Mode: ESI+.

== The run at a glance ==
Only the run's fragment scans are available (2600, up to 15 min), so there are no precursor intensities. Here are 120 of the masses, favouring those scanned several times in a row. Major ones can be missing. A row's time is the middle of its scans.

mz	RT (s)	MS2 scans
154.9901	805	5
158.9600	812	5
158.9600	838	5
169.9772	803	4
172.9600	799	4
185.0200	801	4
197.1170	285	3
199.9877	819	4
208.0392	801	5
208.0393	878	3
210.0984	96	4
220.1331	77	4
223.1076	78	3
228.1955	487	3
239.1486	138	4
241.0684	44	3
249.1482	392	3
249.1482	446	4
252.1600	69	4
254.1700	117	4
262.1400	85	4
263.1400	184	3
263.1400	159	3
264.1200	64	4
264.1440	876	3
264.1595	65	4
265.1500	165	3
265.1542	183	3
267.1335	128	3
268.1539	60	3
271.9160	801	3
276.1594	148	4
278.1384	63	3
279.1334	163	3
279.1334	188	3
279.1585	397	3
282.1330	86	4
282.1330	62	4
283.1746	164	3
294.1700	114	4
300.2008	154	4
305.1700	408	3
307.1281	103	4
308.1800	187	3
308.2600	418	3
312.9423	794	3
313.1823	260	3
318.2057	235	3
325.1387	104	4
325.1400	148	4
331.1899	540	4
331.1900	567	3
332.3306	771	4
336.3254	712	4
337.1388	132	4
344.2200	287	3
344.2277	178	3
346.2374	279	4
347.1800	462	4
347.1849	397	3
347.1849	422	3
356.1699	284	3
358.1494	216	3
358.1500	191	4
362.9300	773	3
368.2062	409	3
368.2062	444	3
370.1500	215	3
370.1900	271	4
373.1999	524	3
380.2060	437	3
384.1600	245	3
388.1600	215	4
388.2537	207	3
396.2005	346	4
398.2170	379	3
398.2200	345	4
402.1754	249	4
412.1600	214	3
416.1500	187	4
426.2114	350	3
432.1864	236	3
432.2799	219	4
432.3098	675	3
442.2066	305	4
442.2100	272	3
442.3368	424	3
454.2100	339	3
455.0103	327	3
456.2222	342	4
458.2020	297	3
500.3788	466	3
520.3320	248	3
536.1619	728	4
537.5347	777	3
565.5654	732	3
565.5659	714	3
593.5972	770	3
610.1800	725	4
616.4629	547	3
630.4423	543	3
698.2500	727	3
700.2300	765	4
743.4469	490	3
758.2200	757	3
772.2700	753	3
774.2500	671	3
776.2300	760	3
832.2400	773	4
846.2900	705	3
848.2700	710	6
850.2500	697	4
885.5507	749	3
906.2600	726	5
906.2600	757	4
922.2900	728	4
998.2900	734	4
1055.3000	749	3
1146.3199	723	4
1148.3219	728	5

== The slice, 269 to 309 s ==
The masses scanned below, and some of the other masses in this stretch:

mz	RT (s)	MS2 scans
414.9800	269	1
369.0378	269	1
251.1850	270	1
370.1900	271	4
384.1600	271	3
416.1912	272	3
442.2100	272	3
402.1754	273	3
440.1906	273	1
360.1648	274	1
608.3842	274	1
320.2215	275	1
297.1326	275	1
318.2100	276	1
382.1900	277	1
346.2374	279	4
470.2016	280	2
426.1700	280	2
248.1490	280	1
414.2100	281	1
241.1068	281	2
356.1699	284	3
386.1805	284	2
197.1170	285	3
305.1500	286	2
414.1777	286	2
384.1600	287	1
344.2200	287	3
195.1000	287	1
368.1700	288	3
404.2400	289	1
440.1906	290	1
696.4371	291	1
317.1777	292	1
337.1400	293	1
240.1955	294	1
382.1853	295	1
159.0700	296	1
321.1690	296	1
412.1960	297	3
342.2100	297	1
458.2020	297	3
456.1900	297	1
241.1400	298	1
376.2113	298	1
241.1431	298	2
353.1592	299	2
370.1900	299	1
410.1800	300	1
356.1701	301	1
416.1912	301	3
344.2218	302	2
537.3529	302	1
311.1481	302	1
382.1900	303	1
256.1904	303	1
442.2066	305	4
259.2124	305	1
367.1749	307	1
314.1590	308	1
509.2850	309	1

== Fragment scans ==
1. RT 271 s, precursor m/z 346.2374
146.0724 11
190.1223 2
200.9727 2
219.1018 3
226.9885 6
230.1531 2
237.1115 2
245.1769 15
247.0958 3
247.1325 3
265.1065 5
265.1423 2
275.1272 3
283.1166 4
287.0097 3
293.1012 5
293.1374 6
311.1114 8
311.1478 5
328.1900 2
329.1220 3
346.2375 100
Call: Ion formula probably C21H32NO3+. This scan alone may not settle the call.

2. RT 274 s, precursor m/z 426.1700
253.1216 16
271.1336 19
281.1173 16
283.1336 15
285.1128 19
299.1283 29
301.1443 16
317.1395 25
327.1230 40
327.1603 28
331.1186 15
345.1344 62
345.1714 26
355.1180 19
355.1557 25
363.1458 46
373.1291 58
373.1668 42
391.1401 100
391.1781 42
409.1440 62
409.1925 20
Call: Formula candidates: C24H25FNO5+, score 0.68. Under C24H25FNO5+: fragments: 409.1440 C24H22FO5+, 327.1230 C19H19O5+, 285.1128 C14H18FO5+, 283.1336 C15H20FO4+, 271.1336 C14H20FO4+, 253.1216 C17H17O2+. Neutral losses: NH3 to 409.1440.

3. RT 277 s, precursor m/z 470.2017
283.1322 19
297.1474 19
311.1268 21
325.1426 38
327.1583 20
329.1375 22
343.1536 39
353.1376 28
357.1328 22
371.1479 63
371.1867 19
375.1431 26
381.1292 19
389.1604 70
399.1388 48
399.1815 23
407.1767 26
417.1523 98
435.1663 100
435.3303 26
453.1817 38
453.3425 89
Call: The ion is C22H32NO10+. Confidence 0.99.
Peaks:
  417.1523 C22H25O8+ (2 H2O + NH3 lost)
  407.1767 C17H29NO10+•
  375.1431 C20H23O7+
  371.1479 C21H23O6+
  357.1328 C20H21O6+
  353.1376 C21H21O5+
  343.1536 C20H23O5+
  329.1375 C19H21O5+
  327.1583 C20H23O4+
  325.1426 C20H21O4+
  311.1268 C19H19O4+
  297.1474 C19H21O3+

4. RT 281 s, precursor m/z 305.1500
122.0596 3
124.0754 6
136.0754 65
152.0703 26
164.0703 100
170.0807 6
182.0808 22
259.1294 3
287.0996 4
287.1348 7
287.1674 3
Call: The ion is C16H21N2O4+. Confidence 1.00. Likely class: Pyridines and derivatives.
Peaks:
  182.0808 C9H12NO3+
  170.0807 C8H12NO3+
  164.0703 C9H10NO2+
  152.0703 C8H10NO2+
  136.0754 C8H10NO+
  124.0754 C7H10NO+

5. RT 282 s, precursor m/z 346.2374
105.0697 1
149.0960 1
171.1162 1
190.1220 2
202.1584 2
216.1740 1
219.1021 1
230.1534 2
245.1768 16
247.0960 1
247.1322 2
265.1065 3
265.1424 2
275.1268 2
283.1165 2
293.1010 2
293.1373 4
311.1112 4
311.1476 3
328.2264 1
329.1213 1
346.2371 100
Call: Ion formula probably C21H32NO3+. This scan alone may not settle the call. Confidence 0.74.
Peaks:
  346.2371 C21H32NO3+ (precursor)
  328.2264 C21H30NO2+ (H2O lost)
  247.1322 C15H19O3+ (C6H13N lost)
  245.1768 C16H23NO+•
  230.1534 C15H20NO+
  219.1021 C13H15O3+
  216.1740 C15H22N+
  202.1584 C14H20N+
  190.1220 C12H16NO+
  171.1162 C13H15+
  149.0960 C10H13O+
  105.0697 C8H9+

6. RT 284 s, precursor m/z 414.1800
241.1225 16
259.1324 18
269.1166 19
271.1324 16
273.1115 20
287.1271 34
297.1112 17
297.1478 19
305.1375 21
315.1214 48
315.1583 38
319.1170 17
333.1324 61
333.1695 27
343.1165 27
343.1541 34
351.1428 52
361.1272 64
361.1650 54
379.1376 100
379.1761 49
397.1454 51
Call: Reads as metal adduct ion. Confidence 0.74.

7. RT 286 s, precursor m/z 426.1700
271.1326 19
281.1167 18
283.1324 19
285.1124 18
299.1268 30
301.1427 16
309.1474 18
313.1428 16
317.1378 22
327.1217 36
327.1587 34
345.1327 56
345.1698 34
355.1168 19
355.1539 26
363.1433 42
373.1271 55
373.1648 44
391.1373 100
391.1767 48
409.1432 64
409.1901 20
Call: Neutral losses: NH3 to 409.1432.

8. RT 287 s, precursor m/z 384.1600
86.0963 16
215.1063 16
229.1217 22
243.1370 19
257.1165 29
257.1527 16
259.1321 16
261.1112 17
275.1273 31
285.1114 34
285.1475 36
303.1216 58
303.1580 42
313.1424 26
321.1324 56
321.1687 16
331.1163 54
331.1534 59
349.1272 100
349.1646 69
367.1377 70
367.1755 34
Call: Probably not a sample metabolite as such: calcium adduct ion, CaC13H32N2O6S+. Confidence 0.72.

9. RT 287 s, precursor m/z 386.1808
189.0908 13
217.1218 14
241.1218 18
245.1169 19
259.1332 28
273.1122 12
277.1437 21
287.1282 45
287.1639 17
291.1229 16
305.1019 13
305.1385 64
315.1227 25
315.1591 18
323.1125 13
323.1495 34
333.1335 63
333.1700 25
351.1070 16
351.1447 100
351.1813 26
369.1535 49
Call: Likely formula C18H24O8 ([M+NH4]+, ion C18H28NO8+). Confidence 0.98.
Peaks:
  369.1535 C18H25O8+ (NH3 lost)
  333.1335 C18H21O6+ (2 H2O + NH3 lost)
  323.1495 C17H23O6+ (CH5NO2 lost)
  323.1125 C16H19O7+
  315.1227 C18H19O5+
  305.1385 C17H21O5+
  305.1019 C16H17O6+
  291.1229 C16H19O5+
  287.1282 C17H19O4+
  277.1437 C16H21O4+
  273.1122 C16H17O4+
  259.1332 C16H19O3+
  245.1169 C15H17O3+
  241.1218 C16H17O2+
  217.1218 C14H17O2+
  189.0908 C12H13O2+

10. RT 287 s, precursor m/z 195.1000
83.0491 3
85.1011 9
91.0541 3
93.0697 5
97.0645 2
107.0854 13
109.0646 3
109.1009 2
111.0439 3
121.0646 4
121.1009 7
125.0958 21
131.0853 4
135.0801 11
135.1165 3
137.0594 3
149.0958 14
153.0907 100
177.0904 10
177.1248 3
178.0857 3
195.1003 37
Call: Neutral losses: H2O to 177.0904. By mass alone: 149.0958 C10H13O+, 135.0801 C9H11O+, 125.0958 C8H13O+, 121.1009 C9H13+, 107.0854 C8H11+, 93.0697 C7H9+, 85.1011 C6H13+.

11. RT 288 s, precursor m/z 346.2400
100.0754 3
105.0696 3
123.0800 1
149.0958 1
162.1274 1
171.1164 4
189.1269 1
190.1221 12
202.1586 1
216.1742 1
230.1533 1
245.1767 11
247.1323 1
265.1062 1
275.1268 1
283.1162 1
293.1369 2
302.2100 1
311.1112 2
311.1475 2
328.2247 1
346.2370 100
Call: Ion formula probably C21H32NO3+. Confidence 0.79.
Peaks:
  346.2370 C21H32NO3+ (precursor)
  302.2100 C19H28NO2+ (C2H4O lost)
  247.1323 C15H19O3+ (C6H13N lost)
  245.1767 C16H23NO+•
  230.1533 C15H20NO+
  216.1742 C15H22N+
  202.1586 C14H20N+
  190.1221 C12H16NO+
  189.1269 C13H17O+
  171.1164 C13H15+
  162.1274 C11H16N+
  149.0958 C10H13O+
  123.0800 C8H11O+
  105.0696 C8H9+
  100.0754 C5H10NO+

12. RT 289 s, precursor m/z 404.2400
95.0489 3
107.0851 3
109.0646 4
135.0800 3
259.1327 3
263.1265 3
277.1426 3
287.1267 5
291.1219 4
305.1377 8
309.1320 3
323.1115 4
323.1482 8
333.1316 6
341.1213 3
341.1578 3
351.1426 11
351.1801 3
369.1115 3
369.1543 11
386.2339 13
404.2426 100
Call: By mass alone: 135.0800 C9H11O+, 109.0646 C7H9O+, 107.0851 C8H11+, 95.0489 C6H7O+.

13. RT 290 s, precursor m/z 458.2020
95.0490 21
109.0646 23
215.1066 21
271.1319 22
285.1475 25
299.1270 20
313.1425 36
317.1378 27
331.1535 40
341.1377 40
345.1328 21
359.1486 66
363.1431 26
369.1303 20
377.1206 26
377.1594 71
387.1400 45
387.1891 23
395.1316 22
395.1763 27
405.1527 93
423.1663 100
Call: The ion is C21H32NO10+. Confidence 1.00.
Peaks:
  405.1527 C21H25O8+ (2 H2O + NH3 lost)
  395.1316 C19H23O9+
  387.1891 C18H29NO8+•
  377.1594 C20H25O7+
  363.1431 C19H23O7+
  359.1486 C20H23O6+
  345.1328 C19H21O6+
  341.1377 C20H21O5+
  331.1535 C19H23O5+
  317.1378 C18H21O5+
  313.1425 C19H21O4+
  299.1270 C18H19O4+
  285.1475 C18H21O3+
  215.1066 C14H15O2+
  109.0646 C7H9O+
  95.0490 C6H7O+

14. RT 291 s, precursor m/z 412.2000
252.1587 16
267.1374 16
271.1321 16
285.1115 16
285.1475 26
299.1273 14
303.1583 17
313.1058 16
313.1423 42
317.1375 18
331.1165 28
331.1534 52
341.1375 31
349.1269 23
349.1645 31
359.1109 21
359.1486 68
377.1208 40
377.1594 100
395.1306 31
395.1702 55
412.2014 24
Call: Not annotated.

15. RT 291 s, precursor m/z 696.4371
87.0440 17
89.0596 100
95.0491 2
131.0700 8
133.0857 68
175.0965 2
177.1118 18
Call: [M+NH4]+ of C30H62O16, probably HO-PEG15-OH, OCCOCCOCCOCCOCCOCCOCCOCCOCCOCCOCCOCCOCCOCCOCCO. Confidence 0.89. Likely class: Organooxygen compounds.
Candidates for C30H62O16 [M+NH4]+, with the chance of each:
  HO-PEG15-OH, OCCOCCOCCOCCOCCOCCOCCOCCOCCOCCOCCOCCOCCOCCOCCO: 0.89
  none of these: 0.11
Peaks:
  177.1118 C8H17O4+ (piece *CCOCCOCCOCCO)
  133.0857 C6H13O3+ (piece *CCOCCOCCO)
  131.0700 C6H11O3+
  89.0596 C4H9O2+ (piece *CCOCCO)
  87.0440 C4H7O2+

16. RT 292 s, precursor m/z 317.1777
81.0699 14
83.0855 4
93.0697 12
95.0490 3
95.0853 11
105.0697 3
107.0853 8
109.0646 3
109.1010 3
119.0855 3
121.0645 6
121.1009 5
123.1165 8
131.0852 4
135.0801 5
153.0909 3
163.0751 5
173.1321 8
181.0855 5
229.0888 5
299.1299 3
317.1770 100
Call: Formula candidates: C16H29O4S+, score 0.64. If right, neutral C16H28O4S, [M+H]+. Under C16H29O4S+: assigned product ions: 229.0888 C11H17O3S+, 181.0855 C10H13O3+, 173.1321 C13H17+, 163.0751 C10H11O2+, 153.0909 C9H13O2+, 135.0801 C9H11O+, 131.0852 C10H11+, 123.1165 C9H15+, 121.1009 C9H13+, 121.0645 C8H9O+, 119.0855 C9H11+, 109.1010 C8H13+, 109.0646 C7H9O+, 107.0853 C8H11+, 105.0697 C8H9+, 95.0853 C7H11+, 95.0490 C6H7O+, 93.0697 C7H9+, 83.0855 C6H11+, 81.0699 C6H9+.

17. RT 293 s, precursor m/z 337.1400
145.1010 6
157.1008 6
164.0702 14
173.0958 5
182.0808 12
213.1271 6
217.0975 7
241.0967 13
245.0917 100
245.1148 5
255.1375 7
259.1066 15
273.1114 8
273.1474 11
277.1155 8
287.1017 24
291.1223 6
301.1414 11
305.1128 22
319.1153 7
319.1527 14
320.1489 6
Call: Neutral losses: CH4O to 305.1128. By mass alone: 157.1008 C12H13+, 145.1010 C11H13+.

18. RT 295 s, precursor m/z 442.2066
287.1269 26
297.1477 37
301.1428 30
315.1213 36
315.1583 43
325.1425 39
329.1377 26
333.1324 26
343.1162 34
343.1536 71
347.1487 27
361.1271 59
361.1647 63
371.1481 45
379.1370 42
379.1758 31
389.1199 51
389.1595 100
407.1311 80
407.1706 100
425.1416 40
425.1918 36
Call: Likely formula C21H28O9 ([M+NH4]+, ion C21H32NO9+). Confidence 0.89.
Peaks:
  407.1706 C21H27O8+ (H2O + NH3 lost)
  389.1595 C21H25O7+ (2 H2O + NH3 lost)
  379.1758 C20H27O7+ (CH5NO2 lost)
  379.1370 C19H23O8+
  371.1481 C21H23O6+
  361.1647 C20H25O6+
  361.1271 C19H21O7+
  347.1487 C19H23O6+
  343.1536 C20H23O5+
  343.1162 C19H19O6+
  333.1324 C18H21O6+
  329.1377 C19H21O5+
  325.1425 C20H21O4+
  315.1583 C19H23O4+
  315.1213 C18H19O5+
  301.1428 C18H21O4+
  297.1477 C19H21O3+

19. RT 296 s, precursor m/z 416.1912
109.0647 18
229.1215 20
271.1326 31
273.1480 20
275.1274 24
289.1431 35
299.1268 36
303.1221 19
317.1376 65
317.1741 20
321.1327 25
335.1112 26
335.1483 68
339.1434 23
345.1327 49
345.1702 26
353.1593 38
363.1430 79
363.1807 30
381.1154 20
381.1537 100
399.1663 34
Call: Likely formula C19H26O9 ([M+NH4]+, ion C19H30NO9+). Confidence 0.90.
Peaks:
  381.1537 C19H25O8+ (H2O + NH3 lost)
  363.1430 C19H23O7+ (2 H2O + NH3 lost)
  353.1593 C18H25O7+ (CH5NO2 lost)
  345.1327 C19H21O6+
  339.1434 C17H23O7+ (C2H7NO2 lost)
  335.1483 C18H23O6+
  335.1112 C17H19O7+
  321.1327 C17H21O6+
  317.1376 C18H21O5+
  303.1221 C17H19O5+
  299.1268 C18H19O4+
  289.1431 C17H21O4+
  275.1274 C16H19O4+
  273.1480 C17H21O3+
  271.1326 C17H19O3+
  109.0647 C7H9O+

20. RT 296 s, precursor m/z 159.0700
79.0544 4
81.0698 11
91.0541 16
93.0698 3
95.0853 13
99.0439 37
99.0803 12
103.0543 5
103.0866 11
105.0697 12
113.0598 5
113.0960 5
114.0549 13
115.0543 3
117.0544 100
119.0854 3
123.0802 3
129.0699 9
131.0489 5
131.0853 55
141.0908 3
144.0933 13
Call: Reads as inorganic or metal-containing ion. This scan alone may not settle the call. Confidence 0.64.

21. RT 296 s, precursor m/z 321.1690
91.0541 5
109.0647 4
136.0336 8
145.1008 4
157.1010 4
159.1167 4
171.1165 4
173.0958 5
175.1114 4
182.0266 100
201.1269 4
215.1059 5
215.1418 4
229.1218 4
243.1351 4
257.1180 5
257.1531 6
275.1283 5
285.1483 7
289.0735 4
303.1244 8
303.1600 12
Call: Ion formula probably C18H25O5+. Much of the strong signal is not assigned to this ion.

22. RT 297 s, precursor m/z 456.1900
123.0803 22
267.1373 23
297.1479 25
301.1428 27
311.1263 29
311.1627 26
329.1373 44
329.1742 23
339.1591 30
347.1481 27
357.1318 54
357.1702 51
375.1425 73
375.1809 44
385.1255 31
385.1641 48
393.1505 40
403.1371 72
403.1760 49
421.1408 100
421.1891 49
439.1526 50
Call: By mass alone: 123.0803 C8H11O+.

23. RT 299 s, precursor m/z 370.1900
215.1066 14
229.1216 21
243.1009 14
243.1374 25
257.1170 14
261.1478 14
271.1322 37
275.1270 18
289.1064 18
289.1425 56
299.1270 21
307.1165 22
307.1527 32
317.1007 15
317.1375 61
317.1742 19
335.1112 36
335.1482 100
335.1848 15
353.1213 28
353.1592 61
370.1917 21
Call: Probably not a sample metabolite as such: calcium adduct ion, CaC17H32NO5+. Confidence 0.68.

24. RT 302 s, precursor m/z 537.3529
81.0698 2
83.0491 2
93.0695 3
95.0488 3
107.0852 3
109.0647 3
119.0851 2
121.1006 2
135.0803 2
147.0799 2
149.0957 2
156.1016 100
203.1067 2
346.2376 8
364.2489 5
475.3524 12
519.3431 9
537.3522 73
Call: Likely formula C29H48N2O7 ([M+H]+, ion C29H49N2O7+). Confidence 0.84.
Peaks:
  537.3522 C29H49N2O7+ (precursor)
  519.3431 C29H47N2O6+ (H2O lost)
  475.3524 C28H47N2O4+ (CH2O3 lost)
  364.2489 C21H34NO4+
  346.2376 C21H32NO3+
  156.1016 C8H14NO2+

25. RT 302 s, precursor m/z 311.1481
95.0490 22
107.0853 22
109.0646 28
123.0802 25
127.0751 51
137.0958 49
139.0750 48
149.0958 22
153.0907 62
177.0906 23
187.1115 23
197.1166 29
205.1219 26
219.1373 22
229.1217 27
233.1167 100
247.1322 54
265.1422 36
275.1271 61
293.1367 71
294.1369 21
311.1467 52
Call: Likely formula C16H22O6 ([M+H]+, ion C16H23O6+). Confidence 0.95.
Peaks:
  311.1467 C16H23O6+ (precursor)
  293.1367 C16H21O5+ (H2O lost)
  275.1271 C16H19O4+ (2 H2O lost)
  265.1422 C15H21O4+ (CH2O2 lost)
  247.1322 C15H19O3+ (CH2O2 + H2O lost)
  233.1167 C14H17O3+ (C2H6O3 lost)
  229.1217 C15H17O2+
  219.1373 C14H19O2+ (C2H4O4 lost)
  205.1219 C13H17O2+
  197.1166 C11H17O3+
  187.1115 C13H15O+
  177.0906 C11H13O2+
  153.0907 C9H13O2+
  149.0958 C10H13O+
  139.0750 C8H11O2+
  137.0958 C9H13O+
  127.0751 C7H11O2+
  123.0802 C8H11O+
  109.0646 C7H9O+
  107.0853 C8H11+
  95.0490 C6H7O+

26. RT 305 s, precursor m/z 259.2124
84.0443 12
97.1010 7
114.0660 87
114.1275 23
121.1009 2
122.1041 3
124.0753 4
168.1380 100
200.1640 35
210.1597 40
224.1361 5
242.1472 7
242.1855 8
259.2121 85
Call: Likely formula C12H26N4O2 ([M+H]+, ion C12H27N4O2+). Confidence 0.85. Likely class: Carboxylic acids and derivatives.
Peaks:
  259.2121 C12H27N4O2+ (precursor)
  242.1855 C12H24N3O2+ (NH3 lost)
  210.1597 C11H20N3O+
  200.1640 C11H22NO2+ (CH5N3 lost)
  168.1380 C10H18NO+ (C2H9N3O lost)
  114.1275 C7H16N+
  114.0660 C4H8N3O+
  97.1010 C7H13+
  84.0443 C4H6NO+

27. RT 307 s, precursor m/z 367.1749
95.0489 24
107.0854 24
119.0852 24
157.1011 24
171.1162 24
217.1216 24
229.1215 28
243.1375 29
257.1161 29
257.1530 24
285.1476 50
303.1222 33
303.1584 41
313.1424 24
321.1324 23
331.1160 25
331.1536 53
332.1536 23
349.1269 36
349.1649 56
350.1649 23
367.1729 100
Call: The ion is C19H27O7+. Confidence 0.98.
Peaks:
  367.1729 C19H27O7+ (precursor)
  349.1649 C19H25O6+ (H2O lost)
  331.1536 C19H23O5+ (2 H2O lost)
  321.1324 C17H21O6+ (C2H6O lost)
  313.1424 C19H21O4+ (3 H2O lost)
  303.1584 C18H23O4+ (CH2O2 + H2O lost)
  303.1222 C17H19O5+
  285.1476 C18H21O3+
  257.1530 C17H21O2+
  257.1161 C16H17O3+
  243.1375 C16H19O2+
  229.1215 C15H17O2+
  217.1216 C14H17O2+
  171.1162 C13H15+
  157.1011 C12H13+
  119.0852 C9H11+
  107.0854 C8H11+
  95.0489 C6H7O+

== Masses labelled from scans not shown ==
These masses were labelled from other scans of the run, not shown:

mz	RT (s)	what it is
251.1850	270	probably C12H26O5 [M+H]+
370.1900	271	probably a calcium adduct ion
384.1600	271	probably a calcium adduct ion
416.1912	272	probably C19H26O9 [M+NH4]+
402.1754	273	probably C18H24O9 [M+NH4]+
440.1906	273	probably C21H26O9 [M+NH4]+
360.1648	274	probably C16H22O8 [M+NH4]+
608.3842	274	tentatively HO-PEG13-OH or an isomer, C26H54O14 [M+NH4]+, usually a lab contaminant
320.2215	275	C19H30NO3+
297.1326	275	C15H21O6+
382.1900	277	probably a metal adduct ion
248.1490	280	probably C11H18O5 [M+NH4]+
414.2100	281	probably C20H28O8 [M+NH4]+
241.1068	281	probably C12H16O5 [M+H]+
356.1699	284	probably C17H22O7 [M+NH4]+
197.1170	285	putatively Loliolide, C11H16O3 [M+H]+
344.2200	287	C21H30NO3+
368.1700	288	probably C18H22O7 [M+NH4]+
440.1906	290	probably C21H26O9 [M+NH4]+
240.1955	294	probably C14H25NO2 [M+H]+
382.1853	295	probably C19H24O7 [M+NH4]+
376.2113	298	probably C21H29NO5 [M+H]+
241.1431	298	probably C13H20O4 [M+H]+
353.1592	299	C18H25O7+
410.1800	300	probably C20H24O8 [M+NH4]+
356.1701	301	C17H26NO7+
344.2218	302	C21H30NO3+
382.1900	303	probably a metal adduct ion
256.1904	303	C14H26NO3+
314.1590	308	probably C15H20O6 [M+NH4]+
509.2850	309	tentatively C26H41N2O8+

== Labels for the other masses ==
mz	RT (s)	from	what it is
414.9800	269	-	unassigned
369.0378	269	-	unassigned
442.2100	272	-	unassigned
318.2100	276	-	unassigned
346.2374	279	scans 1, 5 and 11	tentatively C21H32NO3+
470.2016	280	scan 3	C22H32NO10+
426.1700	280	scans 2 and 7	unassigned
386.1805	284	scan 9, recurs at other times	probably C18H24O8 [M+NH4]+ (perhaps background, or a peak's tail)
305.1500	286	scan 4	C16H21N2O4+
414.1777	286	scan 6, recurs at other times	probably a metal adduct ion (perhaps background, or a peak's tail)
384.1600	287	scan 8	probably a calcium adduct ion
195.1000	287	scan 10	unassigned
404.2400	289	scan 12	unassigned
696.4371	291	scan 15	likely HO-PEG15-OH, C30H62O16 [M+NH4]+, usually a lab contaminant
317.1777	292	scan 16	unassigned
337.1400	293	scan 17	unassigned
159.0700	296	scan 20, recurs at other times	probably an inorganic or metal-containing ion (perhaps background, or a peak's tail)
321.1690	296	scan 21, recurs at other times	tentatively C18H25O5+ (the spectrum may be mixed) (perhaps background, or a peak's tail)
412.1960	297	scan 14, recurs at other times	unassigned (perhaps background, or a peak's tail)
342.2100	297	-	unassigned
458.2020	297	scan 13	C21H32NO10+
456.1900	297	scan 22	unassigned
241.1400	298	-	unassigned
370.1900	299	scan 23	probably a calcium adduct ion
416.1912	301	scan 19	probably C19H26O9 [M+NH4]+
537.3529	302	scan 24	probably C29H48N2O7 [M+H]+
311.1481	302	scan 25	probably C16H22O6 [M+H]+
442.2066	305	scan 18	probably C21H28O9 [M+NH4]+
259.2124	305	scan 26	probably C12H26N4O2 [M+H]+
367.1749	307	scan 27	C19H27O7+